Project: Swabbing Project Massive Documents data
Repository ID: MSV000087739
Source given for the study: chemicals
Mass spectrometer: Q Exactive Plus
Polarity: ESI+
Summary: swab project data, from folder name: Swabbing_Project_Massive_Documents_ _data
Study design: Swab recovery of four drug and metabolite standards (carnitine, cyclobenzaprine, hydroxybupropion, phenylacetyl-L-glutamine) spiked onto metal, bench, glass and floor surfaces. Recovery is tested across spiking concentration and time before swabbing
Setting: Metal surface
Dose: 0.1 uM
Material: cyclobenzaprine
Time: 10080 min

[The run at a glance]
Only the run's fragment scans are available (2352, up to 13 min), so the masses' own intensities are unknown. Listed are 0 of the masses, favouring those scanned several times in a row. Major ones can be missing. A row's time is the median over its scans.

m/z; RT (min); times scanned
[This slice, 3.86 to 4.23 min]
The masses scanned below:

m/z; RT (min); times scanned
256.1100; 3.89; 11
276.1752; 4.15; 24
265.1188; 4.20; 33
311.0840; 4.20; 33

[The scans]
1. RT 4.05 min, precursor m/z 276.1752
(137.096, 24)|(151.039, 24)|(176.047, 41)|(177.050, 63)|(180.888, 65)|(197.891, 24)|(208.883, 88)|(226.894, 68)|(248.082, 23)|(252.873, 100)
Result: Best ion formula, uncertain: C20H22N+. A better scan would help confirm this. Much of the strong signal is not assigned to this ion.

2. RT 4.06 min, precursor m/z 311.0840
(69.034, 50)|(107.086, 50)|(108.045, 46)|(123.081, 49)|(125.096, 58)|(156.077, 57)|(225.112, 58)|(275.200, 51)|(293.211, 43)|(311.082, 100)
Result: Likely Sulfadimethoxine, COc1cc(NS(=O)(=O)c2ccc(N)cc2)nc(OC)n1 or a close isomer (C12H14N4O4S, [M+H]+). A better scan would help confirm this.
Fragment ions:
- 311.082 C12H15N4O4S+ precursor
- 225.112 C10H15N3O3+•
- 156.077 C6H10N3O2+
- 125.096 C8H13O+
- 123.081 C8H11O+
- 108.045 C6H6NO+
- 107.086 C8H11+
- 69.034 C4H5O+
Chance of each structure for C12H14N4O4S [M+H]+:
- Sulfadimethoxine, COc1cc(NS(=O)(=O)c2ccc(N)cc2)nc(OC)n1 35%
- Sulfadoxine, COc1ncnc(NS(=O)(=O)c2ccc(N)cc2)c1OC 7%
- sulphamoprine, COc1cc(OC)nc(NS(=O)(=O)c2ccc(N)cc2)n1 5%
- not listed 53%

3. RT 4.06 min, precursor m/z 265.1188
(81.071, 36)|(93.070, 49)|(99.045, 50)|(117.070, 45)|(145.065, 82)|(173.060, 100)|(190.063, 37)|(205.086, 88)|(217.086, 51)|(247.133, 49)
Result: Best ion formula, uncertain: C13H17N2O4+.
Fragment ions:
- 205.086 C12H13O3+
- 190.063 C11H10O3+•
- 173.060 C11H9O2+
- 145.065 C10H9O+
- 117.070 C9H9+
- 99.045 C5H7O2+
- 93.070 C7H9+
- 81.071 C6H9+

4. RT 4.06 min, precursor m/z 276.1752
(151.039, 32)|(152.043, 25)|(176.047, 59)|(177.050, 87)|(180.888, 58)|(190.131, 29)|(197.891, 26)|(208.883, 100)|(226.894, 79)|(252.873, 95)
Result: Best ion formula, uncertain: C20H22N+. A better scan would help confirm this. Much of the strong signal is not assigned to this ion.

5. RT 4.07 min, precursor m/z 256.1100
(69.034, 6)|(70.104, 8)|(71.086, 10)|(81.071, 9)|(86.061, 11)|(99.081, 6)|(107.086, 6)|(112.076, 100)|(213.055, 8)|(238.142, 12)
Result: Best ion formula, uncertain: C13H19ClNO2+. This spectrum alone may not be enough to confirm it.
Fragment ions:
- 112.076 C6H10NO+
- 107.086 C8H11+
- 99.081 C6H11O+
- 86.061 C4H8NO+
- 81.071 C6H9+
- 71.086 C5H11+
- 69.034 C4H5O+
Chance of each structure for C13H18ClNO2 [M+H]+:
- Radafaxine, CC1NC(C)(C)COC1(O)c1cccc(Cl)c1 14%
- hydroxybupropion, CC(NC(C)(C)CO)C(=O)c1cccc(Cl)c1 3%
- not listed 83%

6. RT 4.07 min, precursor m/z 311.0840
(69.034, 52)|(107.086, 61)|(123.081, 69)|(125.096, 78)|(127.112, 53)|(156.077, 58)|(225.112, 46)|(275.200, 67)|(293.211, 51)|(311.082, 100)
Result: Likely Sulfadimethoxine, COc1cc(NS(=O)(=O)c2ccc(N)cc2)nc(OC)n1 or a close isomer (C12H14N4O4S, [M+H]+). A better scan would help confirm this.
Fragment ions:
- 311.082 C12H15N4O4S+ precursor
- 225.112 C10H15N3O3+•
- 156.077 C6H10N3O2+
- 125.096 C8H13O+
- 123.081 C8H11O+
- 107.086 C8H11+
- 69.034 C4H5O+
Chance of each structure for C12H14N4O4S [M+H]+:
- Sulfadimethoxine, COc1cc(NS(=O)(=O)c2ccc(N)cc2)nc(OC)n1 35%
- Sulfadoxine, COc1ncnc(NS(=O)(=O)c2ccc(N)cc2)c1OC 7%
- sulphamoprine, COc1cc(OC)nc(NS(=O)(=O)c2ccc(N)cc2)n1 5%
- not listed 53%

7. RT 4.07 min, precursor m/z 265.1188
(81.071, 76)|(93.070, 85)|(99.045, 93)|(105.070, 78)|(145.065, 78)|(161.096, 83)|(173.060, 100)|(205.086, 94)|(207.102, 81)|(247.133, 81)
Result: Best ion formula, uncertain: C13H17N2O4+.
Fragment ions:
- 207.102 C12H15O3+
- 205.086 C12H13O3+
- 173.060 C11H9O2+
- 161.096 C11H13O+
- 145.065 C10H9O+
- 105.070 C8H9+
- 99.045 C5H7O2+
- 93.070 C7H9+
- 81.071 C6H9+

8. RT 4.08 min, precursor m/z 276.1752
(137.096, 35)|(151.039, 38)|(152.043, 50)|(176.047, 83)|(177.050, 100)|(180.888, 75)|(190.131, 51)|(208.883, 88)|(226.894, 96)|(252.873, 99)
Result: Best ion formula, uncertain: C20H22N+. A better scan would help confirm this. Much of the strong signal is not assigned to this ion.

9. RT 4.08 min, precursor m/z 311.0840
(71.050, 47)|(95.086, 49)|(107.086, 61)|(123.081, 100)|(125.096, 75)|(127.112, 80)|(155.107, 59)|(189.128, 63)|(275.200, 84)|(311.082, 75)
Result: Likely Sulfadimethoxine, COc1cc(NS(=O)(=O)c2ccc(N)cc2)nc(OC)n1 or a close isomer (C12H14N4O4S, [M+H]+). A better scan would help confirm this.
Fragment ions:
- 311.082 C12H15N4O4S+ precursor
- 189.128 C11H15N3+•
- 155.107 C9H15O2+
- 125.096 C8H13O+
- 123.081 C8H11O+
- 107.086 C8H11+
- 95.086 C7H11+
- 71.050 C4H7O+
Chance of each structure for C12H14N4O4S [M+H]+:
- Sulfadimethoxine, COc1cc(NS(=O)(=O)c2ccc(N)cc2)nc(OC)n1 35%
- Sulfadoxine, COc1ncnc(NS(=O)(=O)c2ccc(N)cc2)c1OC 7%
- sulphamoprine, COc1cc(OC)nc(NS(=O)(=O)c2ccc(N)cc2)n1 5%
- not listed 53%

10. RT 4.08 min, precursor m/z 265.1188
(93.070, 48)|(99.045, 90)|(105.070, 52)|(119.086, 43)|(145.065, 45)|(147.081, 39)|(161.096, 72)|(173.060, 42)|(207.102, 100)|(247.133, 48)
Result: [M+H]+ of C13H16N2O4, probably Phenylacetylglutamine, NC(=O)CCC(NC(=O)Cc1ccccc1)C(=O)O. Class: Carboxylic acids and derivatives. A better scan would help confirm this.
Fragment ions:
- 207.102 C12H15O3+
- 173.060 C11H9O2+
- 161.096 C11H13O+
- 147.081 C10H11O+
- 145.065 C10H9O+
- 119.086 C9H11+
- 105.070 C8H9+
- 99.045 C5H7O2+
- 93.070 C7H9+ from *Cc1ccccc1
Chance of each structure for C13H16N2O4 [M+H]+:
- Phenylacetylglutamine, NC(=O)CCC(NC(=O)Cc1ccccc1)C(=O)O 75%
- (2-phenylacetyl) (2S)-2,5-diamino-5-oxopentanoate, NC(=O)CCC(N)C(=O)OC(=O)Cc1ccccc1 4%
- not listed 21%

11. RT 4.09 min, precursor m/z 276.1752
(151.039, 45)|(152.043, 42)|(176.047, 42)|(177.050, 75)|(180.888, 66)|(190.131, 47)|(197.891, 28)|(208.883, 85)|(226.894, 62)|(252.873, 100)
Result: Best ion formula, uncertain: C20H22N+. A better scan would help confirm this. Much of the strong signal is not assigned to this ion.

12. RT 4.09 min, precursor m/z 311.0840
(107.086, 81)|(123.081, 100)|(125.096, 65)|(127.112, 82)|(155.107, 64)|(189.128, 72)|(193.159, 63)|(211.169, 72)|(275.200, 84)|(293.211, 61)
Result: Likely Sulfadimethoxine, COc1cc(NS(=O)(=O)c2ccc(N)cc2)nc(OC)n1 or a close isomer (C12H14N4O4S, [M+H]+). A better scan would help confirm this.
Fragment ions:
- 189.128 C11H15N3+•
- 155.107 C9H15O2+
- 125.096 C8H13O+
- 123.081 C8H11O+
- 107.086 C8H11+
Chance of each structure for C12H14N4O4S [M+H]+:
- Sulfadimethoxine, COc1cc(NS(=O)(=O)c2ccc(N)cc2)nc(OC)n1 31%
- Sulfadoxine, COc1ncnc(NS(=O)(=O)c2ccc(N)cc2)c1OC 6%
- sulphamoprine, COc1cc(OC)nc(NS(=O)(=O)c2ccc(N)cc2)n1 5%
- not listed 58%

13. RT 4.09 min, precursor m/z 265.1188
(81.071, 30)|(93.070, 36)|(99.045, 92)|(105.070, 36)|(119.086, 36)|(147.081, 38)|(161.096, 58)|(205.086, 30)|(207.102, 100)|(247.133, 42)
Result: [M+H]+ of C13H16N2O4, probably Phenylacetylglutamine, NC(=O)CCC(NC(=O)Cc1ccccc1)C(=O)O. Class: Carboxylic acids and derivatives. A better scan would help confirm this.
Fragment ions:
- 207.102 C12H15O3+
- 205.086 C12H13O3+
- 161.096 C11H13O+
- 147.081 C10H11O+
- 119.086 C9H11+
- 105.070 C8H9+
- 99.045 C5H7O2+
- 93.070 C7H9+ from *Cc1ccccc1
- 81.071 C6H9+
Chance of each structure for C13H16N2O4 [M+H]+:
- Phenylacetylglutamine, NC(=O)CCC(NC(=O)Cc1ccccc1)C(=O)O 75%
- (2-phenylacetyl) (2S)-2,5-diamino-5-oxopentanoate, NC(=O)CCC(N)C(=O)OC(=O)Cc1ccccc1 4%
- not listed 21%

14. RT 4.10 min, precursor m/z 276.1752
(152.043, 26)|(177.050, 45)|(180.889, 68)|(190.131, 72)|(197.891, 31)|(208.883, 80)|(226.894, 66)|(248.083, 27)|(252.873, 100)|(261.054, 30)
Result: Best ion formula, uncertain: C20H22N+. A better scan would help confirm this. Much of the strong signal is not assigned to this ion.

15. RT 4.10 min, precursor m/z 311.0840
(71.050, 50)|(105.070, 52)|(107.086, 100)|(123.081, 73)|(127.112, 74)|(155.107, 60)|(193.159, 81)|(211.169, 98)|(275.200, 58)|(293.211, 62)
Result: Likely Sulfadimethoxine, COc1cc(NS(=O)(=O)c2ccc(N)cc2)nc(OC)n1 or a close isomer (C12H14N4O4S, [M+H]+). A better scan would help confirm this.
Fragment ions:
- 155.107 C9H15O2+
- 123.081 C8H11O+
- 107.086 C8H11+
- 105.070 C8H9+
- 71.050 C4H7O+
Chance of each structure for C12H14N4O4S [M+H]+:
- Sulfadimethoxine, COc1cc(NS(=O)(=O)c2ccc(N)cc2)nc(OC)n1 31%
- Sulfadoxine, COc1ncnc(NS(=O)(=O)c2ccc(N)cc2)c1OC 6%
- sulphamoprine, COc1cc(OC)nc(NS(=O)(=O)c2ccc(N)cc2)n1 5%
- not listed 58%

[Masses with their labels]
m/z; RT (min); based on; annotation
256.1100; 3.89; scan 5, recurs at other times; tentatively C13H19ClNO2+ (perhaps background, or a peak's tail)
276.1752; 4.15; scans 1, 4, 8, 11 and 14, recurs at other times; tentatively C20H22N+ (the spectrum may be mixed) (perhaps background, or a peak's tail)
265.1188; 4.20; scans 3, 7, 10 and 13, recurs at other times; likely Phenylacetylglutamine, C13H16N2O4 [M+H]+ (perhaps background, or a peak's tail)
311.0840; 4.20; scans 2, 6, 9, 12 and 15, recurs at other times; likely Sulfadimethoxine or an isomer, C12H14N4O4S [M+H]+, often an added standard (perhaps background, or a peak's tail)